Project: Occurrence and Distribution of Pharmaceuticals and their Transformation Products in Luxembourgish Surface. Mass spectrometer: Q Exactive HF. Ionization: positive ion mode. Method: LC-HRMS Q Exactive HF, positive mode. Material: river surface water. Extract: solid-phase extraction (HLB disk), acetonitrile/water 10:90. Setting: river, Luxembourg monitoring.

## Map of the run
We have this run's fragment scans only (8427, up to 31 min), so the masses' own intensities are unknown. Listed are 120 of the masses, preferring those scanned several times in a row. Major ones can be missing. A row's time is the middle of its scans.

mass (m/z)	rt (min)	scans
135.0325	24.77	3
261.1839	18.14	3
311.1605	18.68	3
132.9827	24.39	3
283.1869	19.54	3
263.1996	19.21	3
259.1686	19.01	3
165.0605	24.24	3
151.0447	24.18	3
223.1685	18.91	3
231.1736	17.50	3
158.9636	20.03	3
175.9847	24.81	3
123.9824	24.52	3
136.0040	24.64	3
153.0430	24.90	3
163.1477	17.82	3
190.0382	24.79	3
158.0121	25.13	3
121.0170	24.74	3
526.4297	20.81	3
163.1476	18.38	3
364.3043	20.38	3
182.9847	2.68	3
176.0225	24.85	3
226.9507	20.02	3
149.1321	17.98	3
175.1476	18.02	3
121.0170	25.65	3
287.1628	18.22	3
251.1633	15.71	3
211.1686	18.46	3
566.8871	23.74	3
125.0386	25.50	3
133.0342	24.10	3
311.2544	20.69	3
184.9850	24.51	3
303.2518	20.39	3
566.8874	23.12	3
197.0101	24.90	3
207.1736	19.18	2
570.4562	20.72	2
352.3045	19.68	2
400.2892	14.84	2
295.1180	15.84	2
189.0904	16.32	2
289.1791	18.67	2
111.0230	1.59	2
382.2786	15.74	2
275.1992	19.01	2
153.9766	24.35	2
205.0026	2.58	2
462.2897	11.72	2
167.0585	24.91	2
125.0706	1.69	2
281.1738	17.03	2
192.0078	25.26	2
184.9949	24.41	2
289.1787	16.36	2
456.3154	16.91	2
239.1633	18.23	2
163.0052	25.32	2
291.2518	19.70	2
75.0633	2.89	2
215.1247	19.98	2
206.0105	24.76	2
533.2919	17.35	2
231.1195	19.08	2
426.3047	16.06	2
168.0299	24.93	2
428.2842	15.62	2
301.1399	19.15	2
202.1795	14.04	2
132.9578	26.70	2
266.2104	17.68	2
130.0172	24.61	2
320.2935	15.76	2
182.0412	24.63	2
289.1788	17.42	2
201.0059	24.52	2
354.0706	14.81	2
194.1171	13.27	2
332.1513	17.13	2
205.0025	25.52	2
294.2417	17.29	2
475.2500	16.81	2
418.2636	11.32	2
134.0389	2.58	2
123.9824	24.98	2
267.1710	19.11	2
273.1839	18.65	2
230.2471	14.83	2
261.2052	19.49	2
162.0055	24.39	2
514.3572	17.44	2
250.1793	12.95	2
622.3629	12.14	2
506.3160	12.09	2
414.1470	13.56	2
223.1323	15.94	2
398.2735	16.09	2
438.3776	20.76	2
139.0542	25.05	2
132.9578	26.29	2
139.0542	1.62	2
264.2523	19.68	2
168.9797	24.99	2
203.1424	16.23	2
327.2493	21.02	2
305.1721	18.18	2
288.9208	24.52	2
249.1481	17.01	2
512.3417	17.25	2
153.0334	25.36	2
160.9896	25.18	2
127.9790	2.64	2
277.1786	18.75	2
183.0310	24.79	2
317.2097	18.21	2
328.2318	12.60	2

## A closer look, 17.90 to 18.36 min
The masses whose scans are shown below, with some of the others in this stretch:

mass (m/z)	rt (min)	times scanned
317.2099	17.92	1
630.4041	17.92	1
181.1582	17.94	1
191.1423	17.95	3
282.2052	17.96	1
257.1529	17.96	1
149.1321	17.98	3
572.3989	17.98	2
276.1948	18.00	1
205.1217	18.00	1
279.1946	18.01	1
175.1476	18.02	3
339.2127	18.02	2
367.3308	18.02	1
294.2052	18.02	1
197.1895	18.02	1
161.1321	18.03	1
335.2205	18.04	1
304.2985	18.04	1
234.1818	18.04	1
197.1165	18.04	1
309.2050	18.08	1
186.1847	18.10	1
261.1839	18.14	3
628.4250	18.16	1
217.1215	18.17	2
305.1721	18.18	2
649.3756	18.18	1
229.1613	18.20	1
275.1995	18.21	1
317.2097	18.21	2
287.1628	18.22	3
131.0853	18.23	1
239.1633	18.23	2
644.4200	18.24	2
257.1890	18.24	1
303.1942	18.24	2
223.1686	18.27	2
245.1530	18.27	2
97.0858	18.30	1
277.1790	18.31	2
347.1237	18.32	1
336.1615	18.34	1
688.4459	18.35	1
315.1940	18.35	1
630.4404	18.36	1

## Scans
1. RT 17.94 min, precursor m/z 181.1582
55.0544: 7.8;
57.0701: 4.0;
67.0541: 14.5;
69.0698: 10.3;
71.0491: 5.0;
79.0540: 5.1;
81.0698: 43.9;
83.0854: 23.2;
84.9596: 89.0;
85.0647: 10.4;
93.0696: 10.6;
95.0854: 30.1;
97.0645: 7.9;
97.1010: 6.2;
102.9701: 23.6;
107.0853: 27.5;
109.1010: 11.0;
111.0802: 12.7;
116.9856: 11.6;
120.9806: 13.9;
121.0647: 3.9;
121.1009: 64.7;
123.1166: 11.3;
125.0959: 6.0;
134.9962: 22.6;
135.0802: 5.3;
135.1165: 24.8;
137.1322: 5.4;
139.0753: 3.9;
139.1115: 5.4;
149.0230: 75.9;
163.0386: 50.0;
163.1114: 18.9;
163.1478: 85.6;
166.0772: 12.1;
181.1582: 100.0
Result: Ion formula C12H21O+; adduct and structure open. Confidence 1.00.
Peaks:
  55.0544 C4H7+
  57.0701 C4H9+
  67.0541 C5H7+
  69.0698 C5H9+
  71.0491 C4H7O+
  79.0540 C6H7+
  81.0698 C6H9+
  83.0854 C6H11+
  85.0647 C5H9O+
  93.0696 C7H9+
  95.0854 C7H11+
  97.0645 C6H9O+
  97.1010 C7H13+
  107.0853 C8H11+
  109.1010 C8H13+
  111.0802 C7H11O+
  121.1009 C9H13+
  123.1166 C9H15+
  125.0959 C8H13O+
  135.1165 C10H15+
  137.1322 C10H17+
  139.1115 C9H15O+
  163.1478 C12H19+
  181.1582 precursor

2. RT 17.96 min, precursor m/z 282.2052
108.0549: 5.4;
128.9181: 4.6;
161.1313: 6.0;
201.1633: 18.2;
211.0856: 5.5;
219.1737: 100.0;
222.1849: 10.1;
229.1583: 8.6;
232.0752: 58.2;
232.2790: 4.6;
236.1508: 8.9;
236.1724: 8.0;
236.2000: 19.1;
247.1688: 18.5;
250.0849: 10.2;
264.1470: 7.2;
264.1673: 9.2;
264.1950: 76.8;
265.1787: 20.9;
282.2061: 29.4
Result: Ion formula C16H28NO3+; adduct and structure open. Confidence 0.98.
Peaks:
  161.1313 C12H17+
  201.1633 C15H21+
  219.1737 C15H23O+
  222.1849 C14H24NO+
  229.1583 C16H21O+
  236.2000 C15H26NO+
  247.1688 C16H23O2+
  264.1950 C16H26NO2+
  265.1787 C16H25O3+
  282.2061 precursor

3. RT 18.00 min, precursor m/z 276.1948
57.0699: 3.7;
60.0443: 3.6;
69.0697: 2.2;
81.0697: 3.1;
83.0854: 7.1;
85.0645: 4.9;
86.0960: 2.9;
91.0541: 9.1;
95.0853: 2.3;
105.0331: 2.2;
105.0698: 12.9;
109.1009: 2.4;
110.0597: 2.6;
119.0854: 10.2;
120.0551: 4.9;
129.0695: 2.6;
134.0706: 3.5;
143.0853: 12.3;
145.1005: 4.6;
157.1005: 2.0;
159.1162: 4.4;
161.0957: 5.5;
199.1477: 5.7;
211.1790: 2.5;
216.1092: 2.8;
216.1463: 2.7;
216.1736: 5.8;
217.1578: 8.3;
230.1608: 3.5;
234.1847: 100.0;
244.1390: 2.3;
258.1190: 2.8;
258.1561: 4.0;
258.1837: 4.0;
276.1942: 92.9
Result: Ion formula C17H26NO2+; adduct and structure open. Confidence 0.99.
Peaks:
  83.0854 C6H11+
  85.0645 C5H9O+
  91.0541 C7H7+
  105.0698 C8H9+
  119.0854 C9H11+
  143.0853 C11H11+
  145.1005 C11H13+
  159.1162 C12H15+
  161.0957 C11H13O+
  199.1477 C15H19+
  216.1736 C15H22N+
  217.1578 C15H21O+
  234.1847 C15H24NO+
  276.1942 precursor

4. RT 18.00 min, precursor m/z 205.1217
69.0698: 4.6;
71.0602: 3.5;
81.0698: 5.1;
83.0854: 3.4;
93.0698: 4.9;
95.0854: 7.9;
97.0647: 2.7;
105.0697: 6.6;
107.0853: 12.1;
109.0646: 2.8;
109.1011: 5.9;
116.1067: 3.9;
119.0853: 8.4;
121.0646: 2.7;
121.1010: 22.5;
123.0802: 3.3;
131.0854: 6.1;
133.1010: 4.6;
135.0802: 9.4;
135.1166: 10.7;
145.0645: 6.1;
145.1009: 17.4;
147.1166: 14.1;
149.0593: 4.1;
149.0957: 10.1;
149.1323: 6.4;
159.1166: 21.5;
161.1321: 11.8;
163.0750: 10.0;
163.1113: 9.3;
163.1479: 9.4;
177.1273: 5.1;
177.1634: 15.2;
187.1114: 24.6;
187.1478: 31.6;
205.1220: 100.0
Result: Ion formula C13H17O2+; adduct and structure open. Confidence 0.99.
Peaks:
  69.0698 C5H9+
  81.0698 C6H9+
  83.0854 C6H11+
  93.0698 C7H9+
  95.0854 C7H11+
  97.0647 C6H9O+
  105.0697 C8H9+
  107.0853 C8H11+
  109.0646 C7H9O+
  109.1011 C8H13+
  119.0853 C9H11+
  121.0646 C8H9O+
  121.1010 C9H13+
  123.0802 C8H11O+
  131.0854 C10H11+
  133.1010 C10H13+
  135.0802 C9H11O+
  135.1166 C10H15+
  145.0645 C10H9O+
  145.1009 C11H13+
  147.1166 C11H15+
  149.0593 C9H9O2+
  149.0957 C10H13O+
  149.1323 C11H17+
  159.1166 C12H15+
  161.1321 C12H17+
  163.0750 C10H11O2+
  163.1113 C11H15O+
  177.1273 C12H17O+
  187.1114 C13H15O+
  205.1220 precursor

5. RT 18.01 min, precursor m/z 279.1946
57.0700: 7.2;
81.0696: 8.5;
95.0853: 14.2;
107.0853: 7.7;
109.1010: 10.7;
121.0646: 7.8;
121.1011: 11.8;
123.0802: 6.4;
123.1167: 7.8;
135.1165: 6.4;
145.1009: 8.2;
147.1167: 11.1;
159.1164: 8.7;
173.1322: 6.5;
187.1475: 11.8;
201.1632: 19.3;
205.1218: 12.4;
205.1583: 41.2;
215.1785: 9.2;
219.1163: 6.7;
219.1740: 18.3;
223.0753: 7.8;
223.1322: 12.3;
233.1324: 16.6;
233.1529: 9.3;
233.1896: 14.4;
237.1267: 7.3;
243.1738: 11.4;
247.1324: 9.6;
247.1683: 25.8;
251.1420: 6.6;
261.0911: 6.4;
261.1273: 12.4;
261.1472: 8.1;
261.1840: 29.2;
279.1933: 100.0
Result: Ion formula C17H27O3+; adduct and structure open. Confidence 1.00.
Peaks:
  57.0700 C4H9+
  81.0696 C6H9+
  95.0853 C7H11+
  107.0853 C8H11+
  109.1010 C8H13+
  121.0646 C8H9O+
  121.1011 C9H13+
  123.0802 C8H11O+
  123.1167 C9H15+
  135.1165 C10H15+
  145.1009 C11H13+
  147.1167 C11H15+
  159.1164 C12H15+
  173.1322 C13H17+
  187.1475 C14H19+
  201.1632 C15H21+
  205.1218 C13H17O2+
  205.1583 C14H21O+
  215.1785 C16H23+
  219.1740 C15H23O+
  223.1322 C13H19O3+
  233.1529 C15H21O2+
  233.1896 C16H25O+
  243.1738 C17H23O+
  247.1683 C16H23O2+
  261.1840 C17H25O2+
  279.1933 precursor

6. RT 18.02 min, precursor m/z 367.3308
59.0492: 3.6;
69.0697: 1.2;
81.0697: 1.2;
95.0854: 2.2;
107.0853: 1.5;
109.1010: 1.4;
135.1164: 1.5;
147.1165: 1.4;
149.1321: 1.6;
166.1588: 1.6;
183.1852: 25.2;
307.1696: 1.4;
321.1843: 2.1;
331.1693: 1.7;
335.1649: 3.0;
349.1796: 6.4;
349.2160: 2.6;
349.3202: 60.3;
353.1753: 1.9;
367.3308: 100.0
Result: Likely formula C22H42N2O2 ([M+H]+, ion C22H43N2O2+). Confidence 0.80.
Peaks:
  59.0492 C3H7O+
  183.1852 C11H23N2+
  349.3202 C22H41N2O+
  367.3308 precursor

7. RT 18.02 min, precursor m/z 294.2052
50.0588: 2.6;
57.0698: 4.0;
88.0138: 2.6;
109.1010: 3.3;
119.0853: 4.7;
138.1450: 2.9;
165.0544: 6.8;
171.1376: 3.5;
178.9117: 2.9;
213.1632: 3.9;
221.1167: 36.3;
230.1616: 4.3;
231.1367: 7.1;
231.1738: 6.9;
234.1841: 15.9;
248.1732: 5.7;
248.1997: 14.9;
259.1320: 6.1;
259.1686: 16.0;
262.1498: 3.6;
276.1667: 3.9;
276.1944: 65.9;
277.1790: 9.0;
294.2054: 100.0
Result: Ion formula C17H28NO3+; adduct and structure open. Confidence 1.00.
Peaks:
  57.0698 C4H9+
  109.1010 C8H13+
  119.0853 C9H11+
  165.0544 C9H9O3+
  171.1376 C10H19O2+
  213.1632 C16H21+
  221.1167 C13H17O3+
  231.1367 C15H19O2+
  231.1738 C16H23O+
  234.1841 C15H24NO+
  248.1997 C16H26NO+
  259.1686 C17H23O2+
  276.1944 C17H26NO2+
  277.1790 C17H25O3+
  294.2054 precursor

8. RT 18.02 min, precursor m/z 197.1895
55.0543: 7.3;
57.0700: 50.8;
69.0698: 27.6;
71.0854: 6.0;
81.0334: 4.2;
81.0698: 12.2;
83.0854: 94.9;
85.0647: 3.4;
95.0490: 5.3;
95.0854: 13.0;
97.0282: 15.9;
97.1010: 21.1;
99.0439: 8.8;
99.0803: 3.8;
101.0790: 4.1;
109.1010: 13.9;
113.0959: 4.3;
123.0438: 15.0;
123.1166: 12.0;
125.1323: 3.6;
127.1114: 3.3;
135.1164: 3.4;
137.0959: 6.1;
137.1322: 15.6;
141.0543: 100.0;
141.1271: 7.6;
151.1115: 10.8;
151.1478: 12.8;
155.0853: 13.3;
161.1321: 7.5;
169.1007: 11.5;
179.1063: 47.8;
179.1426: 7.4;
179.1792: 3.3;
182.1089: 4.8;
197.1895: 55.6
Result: Ion formula C13H25O+; adduct and structure open. Confidence 1.00.
Peaks:
  55.0543 C4H7+
  57.0700 C4H9+
  69.0698 C5H9+
  71.0854 C5H11+
  81.0698 C6H9+
  83.0854 C6H11+
  95.0854 C7H11+
  97.1010 C7H13+
  109.1010 C8H13+
  113.0959 C7H13O+
  123.1166 C9H15+
  137.1322 C10H17+
  141.1271 C9H17O+
  151.1478 C11H19+
  197.1895 precursor

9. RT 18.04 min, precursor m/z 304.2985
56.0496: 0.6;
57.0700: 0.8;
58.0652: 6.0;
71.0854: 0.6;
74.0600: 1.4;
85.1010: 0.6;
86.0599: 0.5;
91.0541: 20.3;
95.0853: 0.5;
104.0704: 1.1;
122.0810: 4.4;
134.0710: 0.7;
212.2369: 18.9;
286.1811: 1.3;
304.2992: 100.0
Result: Benzododecinium, CCCCCCCCCCCC[N+](C)(C)Cc1ccccc1 or a close isomer (C21H38N, [M]+). Confidence 0.94. Likely class: Benzene and substituted derivatives.
Peaks:
  57.0700 C4H9+
  58.0652 C3H8N+
  91.0541 C7H7+
  212.2369 C14H30N+
  304.2992 precursor

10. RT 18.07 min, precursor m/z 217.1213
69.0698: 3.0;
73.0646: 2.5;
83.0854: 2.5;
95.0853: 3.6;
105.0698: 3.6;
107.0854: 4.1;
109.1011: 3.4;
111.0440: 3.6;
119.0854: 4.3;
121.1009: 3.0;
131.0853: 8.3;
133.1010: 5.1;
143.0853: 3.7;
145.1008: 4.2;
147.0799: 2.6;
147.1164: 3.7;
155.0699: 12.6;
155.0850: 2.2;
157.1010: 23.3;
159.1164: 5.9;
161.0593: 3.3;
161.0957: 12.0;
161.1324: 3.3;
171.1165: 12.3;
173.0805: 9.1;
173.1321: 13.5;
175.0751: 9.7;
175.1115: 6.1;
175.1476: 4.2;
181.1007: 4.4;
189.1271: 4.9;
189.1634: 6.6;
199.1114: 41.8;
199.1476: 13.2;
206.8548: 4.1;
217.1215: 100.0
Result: Ion formula C14H17O2+; adduct and structure open. Confidence 0.99.
Peaks:
  69.0698 C5H9+
  73.0646 C4H9O+
  83.0854 C6H11+
  95.0853 C7H11+
  105.0698 C8H9+
  107.0854 C8H11+
  109.1011 C8H13+
  111.0440 C6H7O2+
  119.0854 C9H11+
  121.1009 C9H13+
  131.0853 C10H11+
  133.1010 C10H13+
  143.0853 C11H11+
  145.1008 C11H13+
  147.0799 C10H11O+
  147.1164 C11H15+
  155.0850 C12H11+
  157.1010 C12H13+
  159.1164 C12H15+
  161.0593 C10H9O2+
  161.0957 C11H13O+
  161.1324 C12H17+
  171.1165 C13H15+
  173.1321 C13H17+
  175.0751 C11H11O2+
  175.1115 C12H15O+
  181.1007 C14H13+
  189.1271 C13H17O+
  199.1114 C14H15O+
  217.1215 precursor

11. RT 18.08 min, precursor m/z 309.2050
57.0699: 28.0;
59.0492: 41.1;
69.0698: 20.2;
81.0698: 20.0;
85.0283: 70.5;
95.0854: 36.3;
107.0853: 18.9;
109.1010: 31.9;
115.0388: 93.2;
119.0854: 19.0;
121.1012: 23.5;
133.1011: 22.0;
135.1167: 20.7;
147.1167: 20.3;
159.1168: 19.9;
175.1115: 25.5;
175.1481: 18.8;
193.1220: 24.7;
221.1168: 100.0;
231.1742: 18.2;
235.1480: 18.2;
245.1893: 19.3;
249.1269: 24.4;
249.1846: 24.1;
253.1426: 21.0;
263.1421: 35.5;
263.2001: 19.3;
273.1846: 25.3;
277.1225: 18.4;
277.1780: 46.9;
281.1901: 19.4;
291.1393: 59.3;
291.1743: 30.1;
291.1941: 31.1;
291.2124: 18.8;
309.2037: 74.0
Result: Ion formula C18H29O4+; adduct and structure open. Confidence 0.99.
Peaks:
  57.0699 C4H9+
  59.0492 C3H7O+
  69.0698 C5H9+
  81.0698 C6H9+
  85.0283 C4H5O2+
  95.0854 C7H11+
  107.0853 C8H11+
  109.1010 C8H13+
  115.0388 C5H7O3+
  119.0854 C9H11+
  121.1012 C9H13+
  133.1011 C10H13+
  135.1167 C10H15+
  147.1167 C11H15+
  159.1168 C12H15+
  175.1115 C12H15O+
  175.1481 C13H19+
  193.1220 C12H17O2+
  221.1168 C13H17O3+
  231.1742 C16H23O+
  245.1893 C17H25O+
  249.1846 C16H25O2+
  253.1426 C14H21O4+
  263.2001 C17H27O2+
  273.1846 C18H25O2+
  277.1780 C17H25O3+
  291.1941 C18H27O3+
  309.2037 precursor

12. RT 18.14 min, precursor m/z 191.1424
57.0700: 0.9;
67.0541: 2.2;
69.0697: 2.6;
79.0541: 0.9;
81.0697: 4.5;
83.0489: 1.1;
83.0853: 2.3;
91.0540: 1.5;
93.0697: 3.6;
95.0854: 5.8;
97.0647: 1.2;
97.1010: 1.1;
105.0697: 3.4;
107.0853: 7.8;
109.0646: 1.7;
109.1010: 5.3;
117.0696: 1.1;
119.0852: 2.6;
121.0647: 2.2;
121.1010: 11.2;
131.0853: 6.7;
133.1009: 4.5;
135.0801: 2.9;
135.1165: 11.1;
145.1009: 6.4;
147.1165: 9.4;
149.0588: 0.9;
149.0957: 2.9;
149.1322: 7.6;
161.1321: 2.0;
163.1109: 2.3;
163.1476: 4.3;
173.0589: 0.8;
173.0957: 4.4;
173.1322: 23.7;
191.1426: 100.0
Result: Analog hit: b-Caryophyllene oxide | C=C1CCC2OC2(C)CCC2C1CC2(C)C | [M+H]+ | delta -30.0470 | -C2H6. Likely C13H18O, observed as [M+H]+. The link is tentative.
Peaks:
  57.0700 C4H9+
  67.0541 C5H7+
  69.0697 C5H9+
  79.0541 C6H7+
  81.0697 C6H9+
  83.0489 C5H7O+
  83.0853 C6H11+
  91.0540 C7H7+
  93.0697 C7H9+
  95.0854 C7H11+
  97.0647 C6H9O+
  97.1010 C7H13+
  105.0697 C8H9+
  107.0853 C8H11+
  109.0646 C7H9O+
  109.1010 C8H13+
  117.0696 C9H9+
  119.0852 C9H11+
  121.0647 C8H9O+
  121.1010 C9H13+
  131.0853 C10H11+
  133.1009 C10H13+
  135.0801 C9H11O+
  135.1165 C10H15+
  145.1009 C11H13+
  147.1165 C11H15+
  149.0957 C10H13O+
  149.1322 C11H17+
  161.1321 C12H17+
  163.1476 C12H19+
  173.1322 C13H17+
  191.1426 precursor

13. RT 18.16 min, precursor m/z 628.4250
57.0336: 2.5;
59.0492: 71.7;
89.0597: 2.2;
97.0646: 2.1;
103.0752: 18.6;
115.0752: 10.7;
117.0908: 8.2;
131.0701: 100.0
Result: Likely formula C30H58O12 ([M+NH4]+, ion C30H62NO12+). Confidence 0.98.
Peaks:
  59.0492 C3H7O+
  103.0752 C5H11O2+
  115.0752 C6H11O2+
  117.0908 C6H13O2+
  131.0701 C6H11O3+

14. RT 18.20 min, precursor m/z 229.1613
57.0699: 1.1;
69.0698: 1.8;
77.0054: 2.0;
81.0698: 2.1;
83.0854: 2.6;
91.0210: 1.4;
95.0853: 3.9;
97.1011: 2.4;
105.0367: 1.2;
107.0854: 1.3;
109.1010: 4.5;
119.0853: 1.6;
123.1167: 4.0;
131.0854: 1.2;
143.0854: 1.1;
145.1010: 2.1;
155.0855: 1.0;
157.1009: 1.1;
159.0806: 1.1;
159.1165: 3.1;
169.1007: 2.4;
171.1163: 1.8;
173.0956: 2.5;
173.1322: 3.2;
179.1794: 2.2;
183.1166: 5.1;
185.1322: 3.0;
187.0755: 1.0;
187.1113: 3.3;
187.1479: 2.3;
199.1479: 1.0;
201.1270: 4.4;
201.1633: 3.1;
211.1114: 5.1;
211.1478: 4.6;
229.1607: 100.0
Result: Best ion formula, uncertain: C13H25OS+. This spectrum alone may not be enough to confirm it.

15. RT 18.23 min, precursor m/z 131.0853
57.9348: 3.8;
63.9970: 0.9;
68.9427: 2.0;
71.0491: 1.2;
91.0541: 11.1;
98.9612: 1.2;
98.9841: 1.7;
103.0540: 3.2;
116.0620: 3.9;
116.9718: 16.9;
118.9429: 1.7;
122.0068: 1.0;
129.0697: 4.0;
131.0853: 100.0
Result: Ion formula C10H11+; adduct and structure open.

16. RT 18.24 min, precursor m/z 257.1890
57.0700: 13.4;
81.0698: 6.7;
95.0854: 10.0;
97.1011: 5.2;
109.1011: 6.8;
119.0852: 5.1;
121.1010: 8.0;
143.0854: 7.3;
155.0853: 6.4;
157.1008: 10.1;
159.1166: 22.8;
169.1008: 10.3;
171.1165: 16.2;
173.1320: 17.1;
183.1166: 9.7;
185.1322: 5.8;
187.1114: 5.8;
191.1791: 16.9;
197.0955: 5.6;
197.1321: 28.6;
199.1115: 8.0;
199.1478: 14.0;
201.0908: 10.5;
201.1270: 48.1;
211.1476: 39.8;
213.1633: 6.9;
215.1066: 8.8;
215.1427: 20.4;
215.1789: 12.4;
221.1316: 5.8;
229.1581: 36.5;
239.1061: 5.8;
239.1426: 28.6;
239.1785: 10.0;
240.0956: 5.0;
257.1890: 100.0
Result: Ion formula C18H25O+; adduct and structure open. Confidence 1.00.
Peaks:
  57.0700 C4H9+
  81.0698 C6H9+
  95.0854 C7H11+
  97.1011 C7H13+
  109.1011 C8H13+
  119.0852 C9H11+
  121.1010 C9H13+
  143.0854 C11H11+
  155.0853 C12H11+
  157.1008 C12H13+
  159.1166 C12H15+
  169.1008 C13H13+
  171.1165 C13H15+
  173.1320 C13H17+
  183.1166 C14H15+
  185.1322 C14H17+
  187.1114 C13H15O+
  191.1791 C14H23+
  197.1321 C15H17+
  199.1115 C14H15O+
  199.1478 C15H19+
  201.1270 C14H17O+
  211.1476 C16H19+
  213.1633 C16H21+
  215.1427 C15H19O+
  215.1789 C16H23+
  229.1581 C16H21O+
  239.1785 C18H23+
  257.1890 precursor

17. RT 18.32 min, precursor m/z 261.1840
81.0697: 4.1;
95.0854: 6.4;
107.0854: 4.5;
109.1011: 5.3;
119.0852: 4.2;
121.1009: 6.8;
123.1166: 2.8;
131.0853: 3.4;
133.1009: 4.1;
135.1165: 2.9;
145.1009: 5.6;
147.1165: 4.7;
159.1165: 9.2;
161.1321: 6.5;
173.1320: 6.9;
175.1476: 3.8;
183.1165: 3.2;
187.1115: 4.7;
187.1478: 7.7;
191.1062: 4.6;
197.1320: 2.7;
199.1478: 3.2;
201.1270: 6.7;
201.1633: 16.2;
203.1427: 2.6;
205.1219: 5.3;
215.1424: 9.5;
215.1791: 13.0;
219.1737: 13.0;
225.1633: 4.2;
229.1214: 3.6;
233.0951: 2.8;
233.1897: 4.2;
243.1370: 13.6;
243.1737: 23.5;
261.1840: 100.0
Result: Ion formula C17H25O2+; adduct and structure open. Confidence 0.99.
Peaks:
  81.0697 C6H9+
  95.0854 C7H11+
  107.0854 C8H11+
  109.1011 C8H13+
  119.0852 C9H11+
  121.1009 C9H13+
  123.1166 C9H15+
  131.0853 C10H11+
  133.1009 C10H13+
  135.1165 C10H15+
  145.1009 C11H13+
  147.1165 C11H15+
  159.1165 C12H15+
  161.1321 C12H17+
  173.1320 C13H17+
  175.1476 C13H19+
  183.1165 C14H15+
  187.1115 C13H15O+
  187.1478 C14H19+
  191.1062 C12H15O2+
  197.1320 C15H17+
  199.1478 C15H19+
  201.1270 C14H17O+
  201.1633 C15H21+
  203.1427 C14H19O+
  205.1219 C13H17O2+
  215.1424 C15H19O+
  215.1791 C16H23+
  219.1737 C15H23O+
  225.1633 C17H21+
  233.1897 C16H25O+
  243.1737 C17H23O+
  261.1840 precursor

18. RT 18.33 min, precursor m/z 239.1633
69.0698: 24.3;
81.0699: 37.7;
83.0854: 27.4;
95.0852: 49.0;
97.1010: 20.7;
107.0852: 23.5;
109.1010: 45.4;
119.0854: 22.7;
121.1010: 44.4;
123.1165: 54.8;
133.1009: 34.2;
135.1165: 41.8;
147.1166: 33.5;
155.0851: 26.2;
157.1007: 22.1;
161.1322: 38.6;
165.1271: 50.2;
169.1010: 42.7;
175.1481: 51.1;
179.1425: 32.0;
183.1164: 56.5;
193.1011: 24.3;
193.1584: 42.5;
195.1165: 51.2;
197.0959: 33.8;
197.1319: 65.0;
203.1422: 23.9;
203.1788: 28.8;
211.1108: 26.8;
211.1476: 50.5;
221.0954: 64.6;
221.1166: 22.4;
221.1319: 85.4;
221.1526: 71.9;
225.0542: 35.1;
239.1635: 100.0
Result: Best ion formula, uncertain: C14H23O3+. Confidence 0.74.
Peaks:
  69.0698 C5H9+
  81.0699 C6H9+
  83.0854 C6H11+
  95.0852 C7H11+
  97.1010 C7H13+
  107.0852 C8H11+
  109.1010 C8H13+
  119.0854 C9H11+
  121.1010 C9H13+
  123.1165 C9H15+
  133.1009 C10H13+
  135.1165 C10H15+
  147.1166 C11H15+
  155.0851 C12H11+
  157.1007 C12H13+
  161.1322 C12H17+
  165.1271 C11H17O+
  169.1010 C13H13+
  175.1481 C13H19+
  179.1425 C12H19O+
  193.1584 C13H21O+
  203.1422 C14H19O+
  221.1526 C14H21O2+
  239.1635 precursor

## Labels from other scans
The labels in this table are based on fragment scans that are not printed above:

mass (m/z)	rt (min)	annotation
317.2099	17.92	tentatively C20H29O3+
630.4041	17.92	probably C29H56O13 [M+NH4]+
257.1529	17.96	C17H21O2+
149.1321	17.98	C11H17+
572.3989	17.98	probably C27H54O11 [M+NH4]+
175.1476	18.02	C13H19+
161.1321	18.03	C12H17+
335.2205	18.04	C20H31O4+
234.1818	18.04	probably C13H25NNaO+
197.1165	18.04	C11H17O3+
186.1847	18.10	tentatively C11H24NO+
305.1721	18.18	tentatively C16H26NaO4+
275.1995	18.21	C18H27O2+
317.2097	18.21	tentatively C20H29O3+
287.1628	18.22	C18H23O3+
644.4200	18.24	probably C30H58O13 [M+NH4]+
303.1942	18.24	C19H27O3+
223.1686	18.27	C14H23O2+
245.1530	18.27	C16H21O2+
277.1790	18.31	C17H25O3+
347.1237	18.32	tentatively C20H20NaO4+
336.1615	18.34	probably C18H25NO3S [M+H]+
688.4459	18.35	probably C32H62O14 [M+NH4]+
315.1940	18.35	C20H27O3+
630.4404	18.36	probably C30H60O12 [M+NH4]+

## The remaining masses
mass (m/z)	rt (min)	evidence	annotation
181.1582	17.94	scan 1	C12H21O+
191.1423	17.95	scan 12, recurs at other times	probably C13H18O [M+H]+ (perhaps background, or a peak's tail)
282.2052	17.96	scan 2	C16H28NO3+
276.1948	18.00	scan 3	C17H26NO2+
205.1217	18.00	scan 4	C13H17O2+
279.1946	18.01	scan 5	C17H27O3+
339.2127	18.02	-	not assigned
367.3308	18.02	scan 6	probably C22H42N2O2 [M+H]+
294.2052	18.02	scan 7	C17H28NO3+
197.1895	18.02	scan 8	C13H25O+
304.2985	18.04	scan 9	Benzododecinium or an isomer, C21H38N [M]+, usually a lab contaminant
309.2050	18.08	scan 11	C18H29O4+
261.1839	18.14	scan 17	C17H25O2+
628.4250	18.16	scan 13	probably C30H58O12 [M+NH4]+
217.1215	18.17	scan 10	C14H17O2+
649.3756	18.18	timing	probably [M+Na]+ of the molecule that gives 644.4200 (C30H58O13)
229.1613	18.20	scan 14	tentatively C13H25OS+
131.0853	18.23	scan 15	probably C10H11+
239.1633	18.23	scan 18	tentatively C14H23O3+
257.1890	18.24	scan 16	C18H25O+
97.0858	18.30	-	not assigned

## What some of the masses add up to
- At 18.24 min, 2 masses probably come from one molecule, C30H58O13: 644.4200 [M+NH4]+ and 649.3756 [M+Na]+.